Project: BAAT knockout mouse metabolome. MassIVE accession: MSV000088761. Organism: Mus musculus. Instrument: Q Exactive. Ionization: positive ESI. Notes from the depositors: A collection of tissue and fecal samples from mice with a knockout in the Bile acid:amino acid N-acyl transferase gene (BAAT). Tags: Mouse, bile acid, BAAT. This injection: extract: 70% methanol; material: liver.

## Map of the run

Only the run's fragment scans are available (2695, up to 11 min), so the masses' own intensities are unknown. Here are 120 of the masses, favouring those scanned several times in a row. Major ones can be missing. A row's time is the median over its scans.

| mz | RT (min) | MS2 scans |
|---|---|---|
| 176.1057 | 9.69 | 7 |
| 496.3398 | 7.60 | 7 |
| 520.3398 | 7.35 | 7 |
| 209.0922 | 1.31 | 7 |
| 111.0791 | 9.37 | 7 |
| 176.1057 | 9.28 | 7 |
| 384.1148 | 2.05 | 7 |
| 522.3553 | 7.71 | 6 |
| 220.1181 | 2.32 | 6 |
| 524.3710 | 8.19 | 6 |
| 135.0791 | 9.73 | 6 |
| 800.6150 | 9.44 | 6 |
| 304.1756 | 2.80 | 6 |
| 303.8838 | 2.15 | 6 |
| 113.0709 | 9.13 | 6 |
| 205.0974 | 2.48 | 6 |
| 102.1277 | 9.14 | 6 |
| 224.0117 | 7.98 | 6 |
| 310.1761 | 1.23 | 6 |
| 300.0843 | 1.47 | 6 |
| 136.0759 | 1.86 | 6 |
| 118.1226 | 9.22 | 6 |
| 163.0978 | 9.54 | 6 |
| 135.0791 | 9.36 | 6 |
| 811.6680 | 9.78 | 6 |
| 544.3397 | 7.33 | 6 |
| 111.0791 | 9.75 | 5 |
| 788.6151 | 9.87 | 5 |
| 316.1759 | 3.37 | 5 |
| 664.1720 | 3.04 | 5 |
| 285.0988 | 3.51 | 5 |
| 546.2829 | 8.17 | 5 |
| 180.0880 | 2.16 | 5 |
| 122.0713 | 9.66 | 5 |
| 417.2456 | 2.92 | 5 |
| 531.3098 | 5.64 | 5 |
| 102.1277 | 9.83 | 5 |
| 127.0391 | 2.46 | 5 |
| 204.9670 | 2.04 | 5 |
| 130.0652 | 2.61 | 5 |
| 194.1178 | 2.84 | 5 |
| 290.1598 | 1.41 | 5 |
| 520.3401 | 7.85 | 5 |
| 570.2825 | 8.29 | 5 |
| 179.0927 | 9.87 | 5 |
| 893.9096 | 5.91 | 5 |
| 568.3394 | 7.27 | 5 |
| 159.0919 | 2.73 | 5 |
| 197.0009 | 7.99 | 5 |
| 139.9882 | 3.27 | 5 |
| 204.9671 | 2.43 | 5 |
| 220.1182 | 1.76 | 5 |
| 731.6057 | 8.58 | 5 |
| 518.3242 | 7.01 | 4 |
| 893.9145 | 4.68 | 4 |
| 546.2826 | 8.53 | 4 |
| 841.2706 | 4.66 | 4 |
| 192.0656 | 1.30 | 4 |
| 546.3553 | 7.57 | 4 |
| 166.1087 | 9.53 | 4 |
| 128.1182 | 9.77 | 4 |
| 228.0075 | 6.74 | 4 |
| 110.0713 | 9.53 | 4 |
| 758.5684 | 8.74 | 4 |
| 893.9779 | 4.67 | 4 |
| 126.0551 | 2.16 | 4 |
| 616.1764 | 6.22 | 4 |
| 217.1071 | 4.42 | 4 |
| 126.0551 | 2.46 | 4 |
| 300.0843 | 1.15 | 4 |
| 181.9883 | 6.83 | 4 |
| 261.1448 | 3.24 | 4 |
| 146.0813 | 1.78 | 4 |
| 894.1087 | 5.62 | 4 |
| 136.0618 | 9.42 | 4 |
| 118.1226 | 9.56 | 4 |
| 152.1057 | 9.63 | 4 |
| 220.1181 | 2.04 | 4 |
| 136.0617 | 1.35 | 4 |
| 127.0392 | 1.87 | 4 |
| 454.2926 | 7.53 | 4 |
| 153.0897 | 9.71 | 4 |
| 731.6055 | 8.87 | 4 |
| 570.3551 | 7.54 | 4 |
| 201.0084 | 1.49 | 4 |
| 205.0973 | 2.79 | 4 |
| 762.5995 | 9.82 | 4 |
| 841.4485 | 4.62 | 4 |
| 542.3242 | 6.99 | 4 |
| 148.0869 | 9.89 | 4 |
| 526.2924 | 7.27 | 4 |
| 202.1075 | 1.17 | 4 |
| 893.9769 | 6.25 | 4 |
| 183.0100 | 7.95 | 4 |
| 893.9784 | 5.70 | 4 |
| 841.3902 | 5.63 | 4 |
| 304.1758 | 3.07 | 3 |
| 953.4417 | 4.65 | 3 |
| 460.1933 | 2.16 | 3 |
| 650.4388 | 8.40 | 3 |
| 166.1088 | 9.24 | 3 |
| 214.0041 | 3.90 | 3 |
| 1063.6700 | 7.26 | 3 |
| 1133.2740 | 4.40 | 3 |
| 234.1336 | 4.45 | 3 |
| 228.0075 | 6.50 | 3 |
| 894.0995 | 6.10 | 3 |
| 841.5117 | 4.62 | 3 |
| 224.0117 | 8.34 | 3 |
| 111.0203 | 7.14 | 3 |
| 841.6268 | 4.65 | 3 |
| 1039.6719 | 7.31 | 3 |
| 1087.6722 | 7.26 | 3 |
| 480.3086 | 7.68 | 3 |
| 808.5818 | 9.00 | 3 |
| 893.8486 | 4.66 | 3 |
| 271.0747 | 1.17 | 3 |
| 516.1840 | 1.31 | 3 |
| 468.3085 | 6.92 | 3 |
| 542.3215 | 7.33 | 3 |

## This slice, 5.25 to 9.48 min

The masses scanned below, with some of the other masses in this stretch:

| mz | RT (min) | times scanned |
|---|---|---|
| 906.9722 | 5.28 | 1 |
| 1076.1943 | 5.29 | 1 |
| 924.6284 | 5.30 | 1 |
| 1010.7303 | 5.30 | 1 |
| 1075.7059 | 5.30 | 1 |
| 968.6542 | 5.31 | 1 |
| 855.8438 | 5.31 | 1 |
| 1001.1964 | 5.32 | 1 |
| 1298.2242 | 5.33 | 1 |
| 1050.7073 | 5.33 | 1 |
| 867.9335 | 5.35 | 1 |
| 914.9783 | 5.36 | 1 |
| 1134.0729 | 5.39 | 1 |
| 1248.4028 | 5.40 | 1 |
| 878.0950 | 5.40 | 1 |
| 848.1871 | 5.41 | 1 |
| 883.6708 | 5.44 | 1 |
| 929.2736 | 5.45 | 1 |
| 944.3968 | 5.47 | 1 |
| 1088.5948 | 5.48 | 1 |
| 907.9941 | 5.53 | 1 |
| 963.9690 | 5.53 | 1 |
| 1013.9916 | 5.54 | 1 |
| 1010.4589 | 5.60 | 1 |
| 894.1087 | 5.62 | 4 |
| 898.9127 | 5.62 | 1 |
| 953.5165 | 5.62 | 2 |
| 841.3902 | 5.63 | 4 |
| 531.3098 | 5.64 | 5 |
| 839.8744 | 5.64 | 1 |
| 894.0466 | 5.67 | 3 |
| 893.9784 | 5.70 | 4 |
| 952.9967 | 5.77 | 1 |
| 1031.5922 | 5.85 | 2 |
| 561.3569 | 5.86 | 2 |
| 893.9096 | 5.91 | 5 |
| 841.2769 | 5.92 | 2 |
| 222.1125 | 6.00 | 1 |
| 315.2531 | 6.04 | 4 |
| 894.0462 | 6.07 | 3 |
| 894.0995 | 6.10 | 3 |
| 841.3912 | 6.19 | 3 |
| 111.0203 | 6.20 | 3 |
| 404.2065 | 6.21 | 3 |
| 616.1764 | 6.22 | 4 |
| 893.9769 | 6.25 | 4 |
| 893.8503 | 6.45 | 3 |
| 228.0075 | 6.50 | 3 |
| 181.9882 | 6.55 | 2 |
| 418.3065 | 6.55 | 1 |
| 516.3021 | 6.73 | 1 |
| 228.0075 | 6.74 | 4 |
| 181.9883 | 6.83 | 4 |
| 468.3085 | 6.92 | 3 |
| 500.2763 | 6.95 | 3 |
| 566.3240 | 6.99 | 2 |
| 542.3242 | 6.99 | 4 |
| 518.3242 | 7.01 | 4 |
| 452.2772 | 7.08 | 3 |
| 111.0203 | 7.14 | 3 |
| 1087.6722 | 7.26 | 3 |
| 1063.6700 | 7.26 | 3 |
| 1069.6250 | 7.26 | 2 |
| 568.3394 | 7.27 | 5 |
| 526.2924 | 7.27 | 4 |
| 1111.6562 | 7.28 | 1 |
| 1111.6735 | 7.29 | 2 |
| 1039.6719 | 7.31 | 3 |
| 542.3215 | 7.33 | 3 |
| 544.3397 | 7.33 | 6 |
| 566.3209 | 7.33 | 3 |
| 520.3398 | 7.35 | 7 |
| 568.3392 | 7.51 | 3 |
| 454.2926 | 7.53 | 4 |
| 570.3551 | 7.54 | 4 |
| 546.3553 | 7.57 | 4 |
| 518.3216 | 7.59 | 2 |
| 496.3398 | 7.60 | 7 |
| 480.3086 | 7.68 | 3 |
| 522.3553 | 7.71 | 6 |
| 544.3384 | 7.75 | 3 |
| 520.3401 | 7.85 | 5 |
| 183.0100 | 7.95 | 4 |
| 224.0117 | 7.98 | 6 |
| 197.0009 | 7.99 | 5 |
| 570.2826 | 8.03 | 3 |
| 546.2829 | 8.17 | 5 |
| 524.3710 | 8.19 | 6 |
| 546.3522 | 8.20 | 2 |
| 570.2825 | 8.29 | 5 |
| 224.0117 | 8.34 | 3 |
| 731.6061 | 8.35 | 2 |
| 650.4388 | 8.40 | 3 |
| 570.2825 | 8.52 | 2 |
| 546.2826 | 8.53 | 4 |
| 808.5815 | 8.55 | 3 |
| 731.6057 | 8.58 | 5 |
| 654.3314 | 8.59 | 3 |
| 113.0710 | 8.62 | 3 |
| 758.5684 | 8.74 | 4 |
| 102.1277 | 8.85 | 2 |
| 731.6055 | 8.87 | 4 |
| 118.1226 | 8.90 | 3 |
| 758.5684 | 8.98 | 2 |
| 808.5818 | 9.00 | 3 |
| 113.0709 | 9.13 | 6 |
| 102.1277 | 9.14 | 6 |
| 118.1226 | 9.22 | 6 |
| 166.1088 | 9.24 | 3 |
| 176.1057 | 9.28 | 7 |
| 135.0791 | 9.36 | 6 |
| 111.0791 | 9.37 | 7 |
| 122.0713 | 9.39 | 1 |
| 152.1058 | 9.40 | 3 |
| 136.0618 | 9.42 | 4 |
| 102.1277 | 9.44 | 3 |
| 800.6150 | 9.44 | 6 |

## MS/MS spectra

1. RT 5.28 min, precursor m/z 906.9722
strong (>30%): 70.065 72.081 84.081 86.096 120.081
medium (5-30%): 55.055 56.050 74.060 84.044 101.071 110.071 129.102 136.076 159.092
Small ions: 159.092 C10H11N2+, 136.076 C8H10NO+, 110.071 C5H8N3+, 101.071 C4H9N2O+, 86.096 C5H12N+, 84.081 C5H10N+, 84.044 C4H6NO+, 74.060 C3H8NO+, 72.081 C4H10N+, 70.065 C4H8N+, 56.050 C3H6N+, 55.055 C4H7+. Often a marker: 136.076 (tyrosine immonium), 110.071 (histidine immonium), 86.096 (leucine or isoleucine immonium); isomers are possible. No confident formula. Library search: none.

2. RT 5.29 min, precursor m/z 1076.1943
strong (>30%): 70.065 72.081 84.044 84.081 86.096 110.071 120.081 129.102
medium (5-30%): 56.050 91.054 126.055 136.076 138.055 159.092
Small ions: 159.092 C10H11N2+, 138.055 C7H8NO2+, 136.076 C8H10NO+, 126.055 C6H8NO2+, 110.071 C5H8N3+, 91.054 C7H7+, 86.096 C5H12N+, 84.081 C5H10N+, 84.044 C4H6NO+, 72.081 C4H10N+, 70.065 C4H8N+, 56.050 C3H6N+. Often a marker: 136.076 (tyrosine immonium), 110.071 (histidine immonium), 86.096 (leucine or isoleucine immonium); isomers are possible. No confident formula. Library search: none.

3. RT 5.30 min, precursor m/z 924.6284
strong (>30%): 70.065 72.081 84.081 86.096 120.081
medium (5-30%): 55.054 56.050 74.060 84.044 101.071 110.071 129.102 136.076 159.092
Small ions: 159.092 C10H11N2+, 136.076 C8H10NO+, 110.071 C5H8N3+, 101.071 C4H9N2O+, 86.096 C5H12N+, 84.081 C5H10N+, 84.044 C4H6NO+, 74.060 C3H8NO+, 72.081 C4H10N+, 70.065 C4H8N+, 56.050 C3H6N+, 55.054 C4H7+. Often a marker: 136.076 (tyrosine immonium), 110.071 (histidine immonium), 86.096 (leucine or isoleucine immonium); isomers are possible. No confident formula. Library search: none.

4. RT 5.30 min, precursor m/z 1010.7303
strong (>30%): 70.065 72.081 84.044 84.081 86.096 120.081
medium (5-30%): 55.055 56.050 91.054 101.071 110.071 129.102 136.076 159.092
Small ions: 159.092 C10H11N2+, 136.076 C8H10NO+, 110.071 C5H8N3+, 101.071 C4H9N2O+, 91.054 C7H7+, 86.096 C5H12N+, 84.081 C5H10N+, 84.044 C4H6NO+, 72.081 C4H10N+, 70.065 C4H8N+, 56.050 C3H6N+, 55.055 C4H7+. Often a marker: 136.076 (tyrosine immonium), 110.071 (histidine immonium), 86.096 (leucine or isoleucine immonium); isomers are possible. No confident formula. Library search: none.

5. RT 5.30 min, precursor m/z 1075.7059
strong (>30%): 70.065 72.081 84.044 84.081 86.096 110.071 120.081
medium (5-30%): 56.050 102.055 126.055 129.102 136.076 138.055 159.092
Small ions: 159.092 C10H11N2+, 138.055 C7H8NO2+, 136.076 C8H10NO+, 126.055 C6H8NO2+, 110.071 C5H8N3+, 102.055 C4H8NO2+, 86.096 C5H12N+, 84.081 C5H10N+, 84.044 C4H6NO+, 72.081 C4H10N+, 70.065 C4H8N+, 56.050 C3H6N+. Often a marker: 136.076 (tyrosine immonium), 110.071 (histidine immonium), 86.096 (leucine or isoleucine immonium); isomers are possible. No confident formula. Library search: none.

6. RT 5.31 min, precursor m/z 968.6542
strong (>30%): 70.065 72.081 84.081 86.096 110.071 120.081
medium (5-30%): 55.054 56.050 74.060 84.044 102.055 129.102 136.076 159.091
Small ions: 159.091 C10H11N2+, 136.076 C8H10NO+, 110.071 C5H8N3+, 102.055 C4H8NO2+, 86.096 C5H12N+, 84.081 C5H10N+, 84.044 C4H6NO+, 74.060 C3H8NO+, 72.081 C4H10N+, 70.065 C4H8N+, 56.050 C3H6N+, 55.054 C4H7+. Often a marker: 136.076 (tyrosine immonium), 110.071 (histidine immonium), 86.096 (leucine or isoleucine immonium); isomers are possible. No confident formula. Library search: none.

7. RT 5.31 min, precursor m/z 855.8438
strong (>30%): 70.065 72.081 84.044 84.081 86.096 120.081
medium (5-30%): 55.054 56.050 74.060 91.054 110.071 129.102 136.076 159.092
Small ions: 159.092 C10H11N2+, 136.076 C8H10NO+, 110.071 C5H8N3+, 91.054 C7H7+, 86.096 C5H12N+, 84.081 C5H10N+, 84.044 C4H6NO+, 74.060 C3H8NO+, 72.081 C4H10N+, 70.065 C4H8N+, 56.050 C3H6N+, 55.054 C4H7+. Often a marker: 136.076 (tyrosine immonium), 110.071 (histidine immonium), 86.096 (leucine or isoleucine immonium); isomers are possible. No confident formula. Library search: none.

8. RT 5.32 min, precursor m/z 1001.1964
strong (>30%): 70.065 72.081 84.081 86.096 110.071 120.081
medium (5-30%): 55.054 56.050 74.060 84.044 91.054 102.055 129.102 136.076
Small ions: 136.076 C8H10NO+, 110.071 C5H8N3+, 102.055 C4H8NO2+, 91.054 C7H7+, 86.096 C5H12N+, 84.081 C5H10N+, 84.044 C4H6NO+, 74.060 C3H8NO+, 72.081 C4H10N+, 70.065 C4H8N+, 56.050 C3H6N+, 55.054 C4H7+. Often a marker: 136.076 (tyrosine immonium), 110.071 (histidine immonium), 86.096 (leucine or isoleucine immonium); isomers are possible. No confident formula. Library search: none.

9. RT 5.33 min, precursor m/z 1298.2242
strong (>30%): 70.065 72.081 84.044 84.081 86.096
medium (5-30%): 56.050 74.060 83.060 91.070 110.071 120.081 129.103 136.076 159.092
Small ions: 159.092 C10H11N2+, 136.076 C8H10NO+, 110.071 C5H8N3+, 86.096 C5H12N+, 84.081 C5H10N+, 84.044 C4H6NO+, 83.060 C4H7N2+, 74.060 C3H8NO+, 72.081 C4H10N+, 70.065 C4H8N+, 56.050 C3H6N+. Often a marker: 136.076 (tyrosine immonium), 110.071 (histidine immonium), 86.096 (leucine or isoleucine immonium); isomers are possible. No confident formula. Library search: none.

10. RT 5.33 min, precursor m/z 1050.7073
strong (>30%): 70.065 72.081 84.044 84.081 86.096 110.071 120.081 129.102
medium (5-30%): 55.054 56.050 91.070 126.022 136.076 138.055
Small ions: 138.055 C7H8NO2+, 136.076 C8H10NO+, 110.071 C5H8N3+, 86.096 C5H12N+, 84.081 C5H10N+, 84.044 C4H6NO+, 72.081 C4H10N+, 70.065 C4H8N+, 56.050 C3H6N+, 55.054 C4H7+. Often a marker: 136.076 (tyrosine immonium), 110.071 (histidine immonium), 86.096 (leucine or isoleucine immonium); isomers are possible. No confident formula. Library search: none.

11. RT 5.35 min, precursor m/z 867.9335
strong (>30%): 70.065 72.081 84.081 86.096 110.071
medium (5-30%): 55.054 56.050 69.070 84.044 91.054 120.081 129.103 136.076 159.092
Small ions: 136.076 C8H10NO+, 110.071 C5H8N3+, 91.054 C7H7+, 86.096 C5H12N+, 84.081 C5H10N+, 84.044 C4H6NO+, 72.081 C4H10N+, 70.065 C4H8N+, 69.070 C5H9+, 56.050 C3H6N+, 55.054 C4H7+. Often a marker: 136.076 (tyrosine immonium), 110.071 (histidine immonium), 86.096 (leucine or isoleucine immonium); isomers are possible. No confident formula. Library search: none.

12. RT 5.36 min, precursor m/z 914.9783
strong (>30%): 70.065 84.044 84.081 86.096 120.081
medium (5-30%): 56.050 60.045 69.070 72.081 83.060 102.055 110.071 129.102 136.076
Small ions: 136.076 C8H10NO+, 110.071 C5H8N3+, 102.055 C4H8NO2+, 86.096 C5H12N+, 84.081 C5H10N+, 84.044 C4H6NO+, 83.060 C4H7N2+, 72.081 C4H10N+, 70.065 C4H8N+, 69.070 C5H9+, 60.045 C2H6NO+, 56.050 C3H6N+. Often a marker: 110.071 (histidine immonium), 86.096 (leucine or isoleucine immonium), 84.081 (lysine or pipecolate immonium); isomers are possible. No confident formula. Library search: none.

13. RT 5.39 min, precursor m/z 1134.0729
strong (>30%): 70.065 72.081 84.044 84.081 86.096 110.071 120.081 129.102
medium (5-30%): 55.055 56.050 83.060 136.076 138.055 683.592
Small ions: 138.055 C7H8NO2+, 136.076 C8H10NO+, 110.071 C5H8N3+, 86.096 C5H12N+, 84.081 C5H10N+, 84.044 C4H6NO+, 83.060 C4H7N2+, 72.081 C4H10N+, 70.065 C4H8N+, 56.050 C3H6N+, 55.055 C4H7+. Often a marker: 136.076 (tyrosine immonium), 110.071 (histidine immonium), 86.096 (leucine or isoleucine immonium); isomers are possible. No confident formula. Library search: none.

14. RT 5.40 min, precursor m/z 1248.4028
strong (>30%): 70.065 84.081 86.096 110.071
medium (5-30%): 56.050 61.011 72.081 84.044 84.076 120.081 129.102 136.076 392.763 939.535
Small ions: 136.076 C8H10NO+, 110.071 C5H8N3+, 86.096 C5H12N+, 84.081 C5H10N+, 84.044 C4H6NO+, 72.081 C4H10N+, 70.065 C4H8N+, 56.050 C3H6N+. Often a marker: 136.076 (tyrosine immonium), 110.071 (histidine immonium), 86.096 (leucine or isoleucine immonium); isomers are possible. No confident formula. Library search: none.

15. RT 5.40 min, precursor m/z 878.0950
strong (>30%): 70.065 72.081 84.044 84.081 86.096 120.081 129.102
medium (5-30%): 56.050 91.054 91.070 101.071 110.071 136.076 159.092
Small ions: 159.092 C10H11N2+, 136.076 C8H10NO+, 110.071 C5H8N3+, 101.071 C4H9N2O+, 91.054 C7H7+, 86.096 C5H12N+, 84.081 C5H10N+, 84.044 C4H6NO+, 72.081 C4H10N+, 70.065 C4H8N+, 56.050 C3H6N+. Often a marker: 136.076 (tyrosine immonium), 110.071 (histidine immonium), 86.096 (leucine or isoleucine immonium); isomers are possible. No confident formula. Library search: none.

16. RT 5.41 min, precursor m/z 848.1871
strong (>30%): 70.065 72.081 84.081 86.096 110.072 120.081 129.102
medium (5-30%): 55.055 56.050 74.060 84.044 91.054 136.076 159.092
Small ions: 159.092 C10H11N2+, 136.076 C8H10NO+, 110.072 C5H8N3+, 91.054 C7H7+, 86.096 C5H12N+, 84.081 C5H10N+, 84.044 C4H6NO+, 74.060 C3H8NO+, 72.081 C4H10N+, 70.065 C4H8N+, 56.050 C3H6N+, 55.055 C4H7+. Often a marker: 136.076 (tyrosine immonium), 110.072 (histidine immonium), 86.096 (leucine or isoleucine immonium); isomers are possible. No confident formula. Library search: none.

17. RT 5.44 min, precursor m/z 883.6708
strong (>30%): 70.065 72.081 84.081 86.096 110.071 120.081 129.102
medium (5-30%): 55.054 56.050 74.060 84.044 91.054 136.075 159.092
Small ions: 159.092 C10H11N2+, 136.075 C8H10NO+, 110.071 C5H8N3+, 91.054 C7H7+, 86.096 C5H12N+, 84.081 C5H10N+, 84.044 C4H6NO+, 74.060 C3H8NO+, 72.081 C4H10N+, 70.065 C4H8N+, 56.050 C3H6N+, 55.054 C4H7+. Often a marker: 136.075 (tyrosine immonium), 110.071 (histidine immonium), 86.096 (leucine or isoleucine immonium); isomers are possible. No confident formula. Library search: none.

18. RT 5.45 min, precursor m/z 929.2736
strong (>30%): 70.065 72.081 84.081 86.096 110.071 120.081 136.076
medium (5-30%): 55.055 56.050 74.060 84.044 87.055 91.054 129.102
Small ions: 136.076 C8H10NO+, 110.071 C5H8N3+, 91.054 C7H7+, 87.055 C3H7N2O+, 86.096 C5H12N+, 84.081 C5H10N+, 84.044 C4H6NO+, 74.060 C3H8NO+, 72.081 C4H10N+, 70.065 C4H8N+, 56.050 C3H6N+, 55.055 C4H7+. Often a marker: 136.076 (tyrosine immonium), 110.071 (histidine immonium), 86.096 (leucine or isoleucine immonium); isomers are possible. No confident formula. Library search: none.

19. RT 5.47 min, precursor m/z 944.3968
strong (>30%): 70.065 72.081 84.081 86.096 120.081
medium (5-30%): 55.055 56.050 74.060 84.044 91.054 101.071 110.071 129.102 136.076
Small ions: 136.076 C8H10NO+, 110.071 C5H8N3+, 101.071 C4H9N2O+, 91.054 C7H7+, 86.096 C5H12N+, 84.081 C5H10N+, 84.044 C4H6NO+, 74.060 C3H8NO+, 72.081 C4H10N+, 70.065 C4H8N+, 56.050 C3H6N+, 55.055 C4H7+. Often a marker: 136.076 (tyrosine immonium), 110.071 (histidine immonium), 86.096 (leucine or isoleucine immonium); isomers are possible. No confident formula. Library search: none.

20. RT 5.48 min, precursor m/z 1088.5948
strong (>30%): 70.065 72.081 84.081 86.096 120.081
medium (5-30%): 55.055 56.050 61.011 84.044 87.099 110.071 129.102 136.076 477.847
Small ions: 136.076 C8H10NO+, 110.071 C5H8N3+, 86.096 C5H12N+, 84.081 C5H10N+, 84.044 C4H6NO+, 72.081 C4H10N+, 70.065 C4H8N+, 56.050 C3H6N+, 55.055 C4H7+. Often a marker: 136.076 (tyrosine immonium), 110.071 (histidine immonium), 86.096 (leucine or isoleucine immonium); isomers are possible. No confident formula. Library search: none.

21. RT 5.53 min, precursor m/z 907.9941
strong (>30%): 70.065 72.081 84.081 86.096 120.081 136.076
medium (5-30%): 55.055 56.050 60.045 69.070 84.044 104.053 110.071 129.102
Small ions: 136.076 C8H10NO+, 110.071 C5H8N3+, 86.096 C5H12N+, 84.081 C5H10N+, 84.044 C4H6NO+, 72.081 C4H10N+, 70.065 C4H8N+, 69.070 C5H9+, 60.045 C2H6NO+, 56.050 C3H6N+, 55.055 C4H7+. Often a marker: 136.076 (tyrosine immonium), 110.071 (histidine immonium), 86.096 (leucine or isoleucine immonium); isomers are possible. No confident formula. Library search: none.

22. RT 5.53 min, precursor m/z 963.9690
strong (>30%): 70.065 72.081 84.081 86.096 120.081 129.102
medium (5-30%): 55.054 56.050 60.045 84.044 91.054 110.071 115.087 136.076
Small ions: 136.076 C8H10NO+, 115.087 C5H11N2O+, 110.071 C5H8N3+, 91.054 C7H7+, 86.096 C5H12N+, 84.081 C5H10N+, 84.044 C4H6NO+, 72.081 C4H10N+, 70.065 C4H8N+, 60.045 C2H6NO+, 56.050 C3H6N+, 55.054 C4H7+. Often a marker: 136.076 (tyrosine immonium), 110.071 (histidine immonium), 86.096 (leucine or isoleucine immonium); isomers are possible. No confident formula. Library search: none.

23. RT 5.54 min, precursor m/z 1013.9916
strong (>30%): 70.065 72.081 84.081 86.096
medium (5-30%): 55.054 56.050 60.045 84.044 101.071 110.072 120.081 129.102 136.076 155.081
Small ions: 155.081 C7H11N2O2+, 136.076 C8H10NO+, 101.071 C4H9N2O+, 86.096 C5H12N+, 84.081 C5H10N+, 84.044 C4H6NO+, 72.081 C4H10N+, 70.065 C4H8N+, 60.045 C2H6NO+, 56.050 C3H6N+, 55.054 C4H7+. Often a marker: 136.076 (tyrosine immonium), 86.096 (leucine or isoleucine immonium), 84.081 (lysine or pipecolate immonium); isomers are possible. No confident formula. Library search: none.

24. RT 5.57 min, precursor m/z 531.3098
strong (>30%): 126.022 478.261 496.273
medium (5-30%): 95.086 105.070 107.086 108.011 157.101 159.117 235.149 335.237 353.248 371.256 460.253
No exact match. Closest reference: a known compound, CC(CCC(=O)O)C1CCC2C3C(O)CC4CC(NCCS(=O)(=O)O)CCC4(C)C3CCC12C ([M+NH4]+ 517.3306), shifted by +13.9793 (+O -H2). That gives C26H43NO7S ([M+NH4]+). Probably CH2 oxidized to a carbonyl; the site is not known. The formula is firmer than the structure.
Peak assignments: 95.086 C7H11+; 105.070 C8H9+; 107.086 C8H11+; 108.011 C2H6NO2S+; 126.022 C2H8NO3S+; 159.117 C12H15+; 371.256 C19H35N2O5+; 460.253 C26H38NO4S+; 478.261 C26H40NO5S+ (2 H2O + NH3 lost); 496.273 C26H42NO6S+ (H2O + NH3 lost)

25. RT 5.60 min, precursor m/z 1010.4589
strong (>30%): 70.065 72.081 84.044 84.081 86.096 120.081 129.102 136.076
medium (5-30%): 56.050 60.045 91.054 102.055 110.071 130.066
Small ions: 136.076 C8H10NO+, 130.066 C9H8N+, 110.071 C5H8N3+, 102.055 C4H8NO2+, 91.054 C7H7+, 86.096 C5H12N+, 84.081 C5H10N+, 84.044 C4H6NO+, 72.081 C4H10N+, 70.065 C4H8N+, 60.045 C2H6NO+, 56.050 C3H6N+. Often a marker: 136.076 (tyrosine immonium), 110.071 (histidine immonium), 86.096 (leucine or isoleucine immonium); isomers are possible. No confident formula. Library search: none.

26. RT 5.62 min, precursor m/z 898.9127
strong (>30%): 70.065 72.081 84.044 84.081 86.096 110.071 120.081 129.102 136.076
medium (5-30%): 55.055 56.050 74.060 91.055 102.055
Small ions: 136.076 C8H10NO+, 110.071 C5H8N3+, 102.055 C4H8NO2+, 91.055 C7H7+, 86.096 C5H12N+, 84.081 C5H10N+, 84.044 C4H6NO+, 74.060 C3H8NO+, 72.081 C4H10N+, 70.065 C4H8N+, 56.050 C3H6N+, 55.055 C4H7+. Often a marker: 136.076 (tyrosine immonium), 110.071 (histidine immonium), 91.055 (benzyl or tropylium); isomers are possible. No confident formula. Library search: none.

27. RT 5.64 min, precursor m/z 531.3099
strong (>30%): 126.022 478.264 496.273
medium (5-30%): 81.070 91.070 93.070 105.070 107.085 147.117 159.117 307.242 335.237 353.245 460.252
Likely formula C26H43NO7S ([M+NH4]+, ion C26H47N2O7S+). Class: Steroids and steroid derivatives.
Possible structures for C26H43NO7S [M+NH4]+ (probability): 7-oxo-taurodeoxycholate, CC(CCC(=O)NCCS(=O)(=O)O)C1CCC2C3C(=O)CC4CC(O)CCC4(C)C3CC(O)C12C: 17%; CC(CCC(=O)NCCS(=O)(=O)O)C1CCC2C3C(=O)C(O)C4CC(O)CCC4(C)C3CCC12C (in silico): 9%; not listed: 74%
Peak assignments: 81.070 C6H9+; 93.070 C7H9+; 105.070 C8H9+; 107.085 C8H11+; 126.022 C2H8NO3S+; 147.117 C11H15+; 159.117 C12H15+; 353.245 C19H33N2O4+; 460.252 C26H38NO4S+; 478.264 C26H40NO5S+ (2 H2O + NH3 lost); 496.273 C26H42NO6S+ (H2O + NH3 lost)

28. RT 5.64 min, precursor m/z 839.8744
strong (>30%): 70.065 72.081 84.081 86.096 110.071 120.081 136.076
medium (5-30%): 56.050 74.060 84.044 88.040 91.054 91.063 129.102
Small ions: 136.076 C8H10NO+, 110.071 C5H8N3+, 91.054 C7H7+, 88.040 C3H6NO2+, 86.096 C5H12N+, 84.081 C5H10N+, 84.044 C4H6NO+, 74.060 C3H8NO+, 72.081 C4H10N+, 70.065 C4H8N+, 56.050 C3H6N+. Often a marker: 136.076 (tyrosine immonium), 110.071 (histidine immonium), 86.096 (leucine or isoleucine immonium); isomers are possible. No confident formula. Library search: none.

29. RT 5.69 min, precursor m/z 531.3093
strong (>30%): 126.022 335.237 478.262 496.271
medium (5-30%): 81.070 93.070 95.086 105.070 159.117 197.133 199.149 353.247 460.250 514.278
Level 3: related to the [M+NH4]+ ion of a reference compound, CC(CCC(=O)O)C1CCC2C3C(O)CC4CC(NCCS(=O)(=O)O)CCC4(C)C3CCC12C, with +O -H2 (+13.9793 Da). That gives C26H43NO7S ([M+NH4]+). The scaffold is a hypothesis.
Peak assignments: 81.070 C6H9+; 93.070 C7H9+; 95.086 C7H11+; 105.070 C8H9+; 126.022 C2H8NO3S+; 159.117 C12H15+; 199.149 C15H19+; 460.250 C26H38NO4S+; 478.262 C26H40NO5S+ (2 H2O + NH3 lost); 496.271 C26H42NO6S+ (H2O + NH3 lost)

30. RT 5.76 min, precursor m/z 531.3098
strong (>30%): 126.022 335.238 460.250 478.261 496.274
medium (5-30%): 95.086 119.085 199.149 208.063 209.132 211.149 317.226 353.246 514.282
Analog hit: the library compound | CC(CCC(=O)O)C1CCC2C3C(O)CC4CC(NCCS(=O)(=O)O)CCC4(C)C3CC(O)C12C | [M+NH4]+ | delta -2.0157 | -H2. Likely C26H43NO7S, observed as [M+NH4]+. Treat the relationship as a lead only.
Peak assignments: 95.086 C7H11+; 119.085 C9H11+; 126.022 C2H8NO3S+; 199.149 C15H19+; 211.149 C16H19+; 353.246 C16H37N2O4S+; 460.250 C26H38NO4S+; 478.261 C26H40NO5S+ (2 H2O + NH3 lost); 496.274 C26H42NO6S+ (H2O + NH3 lost); 514.282 C26H44NO7S+ (NH3 lost)

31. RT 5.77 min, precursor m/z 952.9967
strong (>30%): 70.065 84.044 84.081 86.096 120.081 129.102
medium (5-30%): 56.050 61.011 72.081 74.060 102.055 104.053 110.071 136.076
Small ions: 136.076 C8H10NO+, 110.071 C5H8N3+, 102.055 C4H8NO2+, 86.096 C5H12N+, 84.081 C5H10N+, 84.044 C4H6NO+, 74.060 C3H8NO+, 72.081 C4H10N+, 70.065 C4H8N+, 56.050 C3H6N+. Often a marker: 136.076 (tyrosine immonium), 110.071 (histidine immonium), 86.096 (leucine or isoleucine immonium); isomers are possible. No confident formula. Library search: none.

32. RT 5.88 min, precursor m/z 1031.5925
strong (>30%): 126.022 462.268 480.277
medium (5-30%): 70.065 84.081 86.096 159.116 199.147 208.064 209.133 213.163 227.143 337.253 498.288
Ion formula C52H91N2O14S2+; adduct and structure open. Class: Steroids and steroid derivatives.
Peak assignments: 70.065 C4H8N+; 84.081 C5H10N+; 86.096 C5H12N+; 126.022 C2H8NO3S+; 159.116 C12H15+; 208.064 C7H14NO4S+; 213.163 C16H21+; 227.143 C16H19O+; 462.268 C26H40NO4S+

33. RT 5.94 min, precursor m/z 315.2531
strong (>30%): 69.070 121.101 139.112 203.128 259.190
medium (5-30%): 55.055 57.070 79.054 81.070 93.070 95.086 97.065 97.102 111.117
Neutral formula C18H34O4 ([M+H]+); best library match Dibutyl sebacate, SMILES CCCCOC(=O)CCCCCCCCC(=O)OCCCC. (Lipids and lipid-like molecules / Fatty Acyls).
Peak assignments: 55.055 C4H7+; 57.070 C4H9+ from *CCCC; 69.070 C5H9+; 79.054 C6H7+; 81.070 C6H9+; 93.070 C7H9+; 95.086 C7H11+; 97.065 C6H9O+; 97.102 C7H13+; 111.117 C8H15+; 121.101 C9H13+; 139.112 C9H15O+; 203.128 C10H19O4+; 259.190 C14H27O4+ from *OC(=O)CCCCCCCCC(=O)OCCCC

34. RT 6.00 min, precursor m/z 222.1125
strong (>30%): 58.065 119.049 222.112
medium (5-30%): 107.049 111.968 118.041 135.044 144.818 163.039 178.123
Ion formula C12H16NO3+; adduct and structure open.
Peak assignments: 58.065 C3H8N+; 107.049 C7H7O+; 118.041 C8H6O+•; 119.049 C8H7O+; 135.044 C8H7O2+ (C4H9NO lost); 163.039 C9H7O3+ (C3H9N lost); 178.123 C11H16NO+ (CO2 lost); 222.112 C12H16NO3+ precursor

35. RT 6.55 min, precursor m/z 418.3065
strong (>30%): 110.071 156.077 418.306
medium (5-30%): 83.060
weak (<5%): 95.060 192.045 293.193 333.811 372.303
Likely formula C24H39N3O3 ([M+H]+, ion C24H40N3O3+). Class: Carboxylic acids and derivatives.
Peak assignments: 83.060 C4H7N2+; 110.071 C5H8N3+; 156.077 C6H10N3O2+; 418.306 C24H40N3O3+ precursor

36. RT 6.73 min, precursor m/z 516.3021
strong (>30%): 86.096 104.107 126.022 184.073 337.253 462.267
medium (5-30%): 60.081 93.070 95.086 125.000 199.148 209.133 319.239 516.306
Small ions: 104.107 C5H14NO+, 95.086 C7H11+, 93.070 C7H9+, 86.096 C5H12N+, 60.081 C3H10N+. Often a marker: 104.107 (choline); isomers are possible. No confident formula. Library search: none.

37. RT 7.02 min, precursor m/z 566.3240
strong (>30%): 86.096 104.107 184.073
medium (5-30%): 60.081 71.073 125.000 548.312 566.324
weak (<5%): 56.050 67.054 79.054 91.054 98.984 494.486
Ion formula probably C30H49NO7P+.
Peak assignments: 60.081 C3H10N+; 86.096 C5H12N+; 104.107 C5H14NO+; 125.000 C2H6O4P+; 184.073 C5H15NO4P+; 548.312 C30H47NO6P+ (H2O lost); 566.324 C30H49NO7P+ precursor

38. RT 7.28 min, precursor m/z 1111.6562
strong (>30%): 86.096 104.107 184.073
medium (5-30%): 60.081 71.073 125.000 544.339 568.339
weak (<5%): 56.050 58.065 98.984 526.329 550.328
Small ions: 104.107 C5H14NO+, 86.096 C5H12N+, 60.081 C3H10N+. Often a marker: 104.107 (choline); isomers are possible. No confident formula. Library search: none.

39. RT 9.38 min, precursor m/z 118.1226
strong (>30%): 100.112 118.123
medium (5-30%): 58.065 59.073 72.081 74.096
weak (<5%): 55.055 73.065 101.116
Likely formula C6H15NO ([M+H]+, ion C6H16NO+).
Possible structures for C6H15NO [M+H]+ (probability): N,N-Diethylethanolamine, CCN(CC)CCO: 38%; 3-(ethylamino)butan-2-ol, CCNC(C)C(C)O: 7%; not listed: 55%
Peak assignments: 55.055 C4H7+; 58.065 C3H8N+ (C3H8O lost); 72.081 C4H10N+ (C2H6O lost); 73.065 C4H9O+ (C2H7N lost); 74.096 C4H12N+ (C2H4O lost); 100.112 C6H14N+ (H2O lost); 118.123 C6H16NO+ precursor

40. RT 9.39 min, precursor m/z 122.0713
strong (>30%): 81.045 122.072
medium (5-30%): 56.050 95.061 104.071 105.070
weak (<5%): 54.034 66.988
Ion formula C6H8N3+; adduct and structure open.
Peak assignments: 54.034 C3H4N+ (C3H4N2 lost); 56.050 C3H6N+ (C3H2N2 lost); 81.045 C4H5N2+ (C2H3N lost); 95.061 C5H7N2+ (HCN lost); 122.072 C6H8N3+ precursor

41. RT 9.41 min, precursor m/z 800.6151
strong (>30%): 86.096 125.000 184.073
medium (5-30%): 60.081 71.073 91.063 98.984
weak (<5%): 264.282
Ion formula C45H87NO8P+; adduct and structure open. Class: Glycerophospholipids.
Peak assignments: 60.081 C3H10N+; 86.096 C5H12N+; 98.984 H4O4P+; 125.000 C2H6O4P+; 184.073 C5H15NO4P+

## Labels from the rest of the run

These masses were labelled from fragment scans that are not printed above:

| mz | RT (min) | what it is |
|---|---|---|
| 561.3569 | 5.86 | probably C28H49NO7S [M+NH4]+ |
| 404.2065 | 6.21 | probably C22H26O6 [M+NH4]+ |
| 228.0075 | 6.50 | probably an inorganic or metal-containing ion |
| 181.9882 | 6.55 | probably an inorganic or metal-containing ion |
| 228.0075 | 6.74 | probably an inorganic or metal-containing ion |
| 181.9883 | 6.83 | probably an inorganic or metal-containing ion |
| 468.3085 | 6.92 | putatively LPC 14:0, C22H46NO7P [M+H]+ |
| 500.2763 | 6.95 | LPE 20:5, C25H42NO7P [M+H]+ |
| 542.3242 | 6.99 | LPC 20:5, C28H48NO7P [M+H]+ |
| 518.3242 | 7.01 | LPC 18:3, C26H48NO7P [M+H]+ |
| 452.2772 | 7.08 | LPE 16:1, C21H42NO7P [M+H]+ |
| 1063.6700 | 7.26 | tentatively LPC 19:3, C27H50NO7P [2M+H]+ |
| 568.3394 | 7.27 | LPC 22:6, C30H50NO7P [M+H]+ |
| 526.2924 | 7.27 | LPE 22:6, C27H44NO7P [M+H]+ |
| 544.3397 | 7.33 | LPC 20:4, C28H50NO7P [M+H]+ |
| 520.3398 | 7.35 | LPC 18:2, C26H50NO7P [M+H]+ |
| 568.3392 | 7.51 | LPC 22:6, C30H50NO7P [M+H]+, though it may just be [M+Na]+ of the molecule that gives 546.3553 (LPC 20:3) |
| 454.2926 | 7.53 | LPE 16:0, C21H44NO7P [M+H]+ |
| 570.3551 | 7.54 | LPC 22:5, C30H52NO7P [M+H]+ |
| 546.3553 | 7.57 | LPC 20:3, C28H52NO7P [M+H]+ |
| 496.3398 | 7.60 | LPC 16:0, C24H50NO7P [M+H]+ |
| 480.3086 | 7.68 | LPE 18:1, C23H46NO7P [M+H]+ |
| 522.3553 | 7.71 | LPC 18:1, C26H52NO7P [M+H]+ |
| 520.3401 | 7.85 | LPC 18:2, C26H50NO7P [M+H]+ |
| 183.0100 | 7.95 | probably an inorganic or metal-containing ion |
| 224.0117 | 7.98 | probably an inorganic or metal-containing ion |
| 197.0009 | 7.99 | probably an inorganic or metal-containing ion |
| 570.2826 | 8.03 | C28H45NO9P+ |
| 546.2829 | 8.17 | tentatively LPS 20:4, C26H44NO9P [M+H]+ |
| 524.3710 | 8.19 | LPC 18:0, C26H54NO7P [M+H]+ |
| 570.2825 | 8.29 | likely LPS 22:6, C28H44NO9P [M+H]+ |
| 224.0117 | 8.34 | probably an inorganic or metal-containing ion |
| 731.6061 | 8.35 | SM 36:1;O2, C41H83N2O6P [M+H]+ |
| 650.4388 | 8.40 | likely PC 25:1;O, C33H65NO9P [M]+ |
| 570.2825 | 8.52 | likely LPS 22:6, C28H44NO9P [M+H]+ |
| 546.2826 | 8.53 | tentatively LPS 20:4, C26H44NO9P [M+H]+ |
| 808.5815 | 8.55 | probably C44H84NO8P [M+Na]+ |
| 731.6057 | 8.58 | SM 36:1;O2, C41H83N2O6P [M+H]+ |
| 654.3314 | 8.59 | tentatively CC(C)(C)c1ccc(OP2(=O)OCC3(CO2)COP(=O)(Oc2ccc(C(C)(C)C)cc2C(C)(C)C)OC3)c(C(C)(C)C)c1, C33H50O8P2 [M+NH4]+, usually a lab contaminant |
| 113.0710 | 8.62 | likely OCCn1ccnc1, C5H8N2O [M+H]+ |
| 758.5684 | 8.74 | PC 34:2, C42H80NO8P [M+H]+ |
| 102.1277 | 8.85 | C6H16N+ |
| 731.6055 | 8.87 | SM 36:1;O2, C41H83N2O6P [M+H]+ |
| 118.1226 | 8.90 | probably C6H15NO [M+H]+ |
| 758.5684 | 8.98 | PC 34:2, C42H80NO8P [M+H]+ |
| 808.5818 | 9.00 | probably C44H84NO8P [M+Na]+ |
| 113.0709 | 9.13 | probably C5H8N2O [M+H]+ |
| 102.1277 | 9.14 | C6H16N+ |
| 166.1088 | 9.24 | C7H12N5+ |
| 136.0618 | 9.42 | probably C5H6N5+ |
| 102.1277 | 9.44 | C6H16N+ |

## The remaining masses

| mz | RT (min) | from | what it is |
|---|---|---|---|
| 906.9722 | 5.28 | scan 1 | unknown |
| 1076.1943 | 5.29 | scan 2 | unknown |
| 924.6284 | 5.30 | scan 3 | unknown |
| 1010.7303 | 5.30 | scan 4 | unknown |
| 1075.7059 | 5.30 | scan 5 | unknown |
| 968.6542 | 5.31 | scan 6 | unknown |
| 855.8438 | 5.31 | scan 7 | unknown |
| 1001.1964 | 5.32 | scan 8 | unknown |
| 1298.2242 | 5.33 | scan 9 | unknown |
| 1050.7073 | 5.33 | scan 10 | unknown |
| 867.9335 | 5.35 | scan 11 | unknown |
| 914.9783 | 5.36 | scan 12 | unknown |
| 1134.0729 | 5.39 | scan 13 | unknown |
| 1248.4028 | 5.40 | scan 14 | unknown |
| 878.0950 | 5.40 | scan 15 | unknown |
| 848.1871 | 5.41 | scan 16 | unknown |
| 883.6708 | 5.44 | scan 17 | unknown |
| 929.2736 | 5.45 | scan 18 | unknown |
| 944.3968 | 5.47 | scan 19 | unknown |
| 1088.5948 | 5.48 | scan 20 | unknown |
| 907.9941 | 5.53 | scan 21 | unknown |
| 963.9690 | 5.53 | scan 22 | unknown |
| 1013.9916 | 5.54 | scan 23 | unknown |
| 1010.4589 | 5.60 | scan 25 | unknown |
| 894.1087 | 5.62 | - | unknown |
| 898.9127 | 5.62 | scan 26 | unknown |
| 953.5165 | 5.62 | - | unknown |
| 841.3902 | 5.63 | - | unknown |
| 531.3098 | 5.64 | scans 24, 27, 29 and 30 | probably C26H43NO7S [M+NH4]+ |
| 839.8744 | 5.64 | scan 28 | unknown |
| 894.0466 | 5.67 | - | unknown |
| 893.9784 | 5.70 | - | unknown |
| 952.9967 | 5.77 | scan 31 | unknown |
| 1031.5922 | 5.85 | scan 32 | C52H91N2O14S2+ |
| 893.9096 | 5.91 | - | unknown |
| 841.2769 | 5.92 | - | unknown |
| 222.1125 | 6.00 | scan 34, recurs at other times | C12H16NO3+ (perhaps background, or a peak's tail) |
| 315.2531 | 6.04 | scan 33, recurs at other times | putatively Dibutyl sebacate, C18H34O4 [M+H]+, usually a lab contaminant (perhaps background, or a peak's tail) |
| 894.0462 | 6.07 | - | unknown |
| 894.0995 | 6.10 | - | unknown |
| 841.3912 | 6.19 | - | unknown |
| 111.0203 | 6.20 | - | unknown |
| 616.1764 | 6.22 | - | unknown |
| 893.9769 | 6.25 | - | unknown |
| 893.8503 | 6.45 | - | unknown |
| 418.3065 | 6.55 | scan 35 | probably C24H39N3O3 [M+H]+ |
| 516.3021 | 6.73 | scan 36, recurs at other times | unknown (perhaps background, or a peak's tail) |
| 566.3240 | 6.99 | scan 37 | tentatively C30H49NO7P+ |
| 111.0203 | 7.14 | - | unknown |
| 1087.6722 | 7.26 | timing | probably [2M+H]+ of the molecule that gives 544.3397 (LPC 20:4) |
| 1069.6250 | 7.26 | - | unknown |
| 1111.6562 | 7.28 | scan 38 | unknown |
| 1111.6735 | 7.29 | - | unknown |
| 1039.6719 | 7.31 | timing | probably [2M+H]+ of the molecule that gives 520.3398 (LPC 18:2) |
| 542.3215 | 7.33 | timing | probably [M+Na]+ of the molecule that gives 520.3398 (LPC 18:2) |
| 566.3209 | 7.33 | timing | probably [M+Na]+ of the molecule that gives 544.3397 (LPC 20:4) |
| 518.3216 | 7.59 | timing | probably [M+Na]+ of the molecule that gives 496.3398 (LPC 16:0) |
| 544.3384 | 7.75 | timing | probably [M+Na]+ of the molecule that gives 522.3553 (LPC 18:1) |
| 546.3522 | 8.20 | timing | probably [M+Na]+ of the molecule that gives 524.3710 (LPC 18:0) |
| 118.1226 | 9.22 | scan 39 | probably C6H15NO [M+H]+ |
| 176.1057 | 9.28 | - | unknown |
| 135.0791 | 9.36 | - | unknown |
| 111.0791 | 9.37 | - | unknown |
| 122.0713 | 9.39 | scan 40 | C6H8N3+ |
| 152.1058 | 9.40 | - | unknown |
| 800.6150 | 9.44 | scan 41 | C45H87NO8P+ |

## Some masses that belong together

- At 7.33 min, 3 masses probably come from one molecule, LPC 20:4 (C28H50NO7P): 544.3397 [M+H]+, 566.3209 [M+Na]+ and 1087.6722 [2M+H]+.
- At 7.35 min, 3 masses probably come from one molecule, LPC 18:2 (C26H50NO7P): 520.3398 [M+H]+, 542.3215 [M+Na]+ and 1039.6719 [2M+H]+.
- At 7.60 min, 2 masses probably come from one molecule, LPC 16:0 (C24H50NO7P): 496.3398 [M+H]+ and 518.3216 [M+Na]+.
- At 7.71 min, 2 masses probably come from one molecule, LPC 18:1 (C26H52NO7P): 522.3553 [M+H]+ and 544.3384 [M+Na]+.
- At 8.19 min, 2 masses probably come from one molecule, LPC 18:0 (C26H54NO7P): 524.3710 [M+H]+ and 546.3522 [M+Na]+.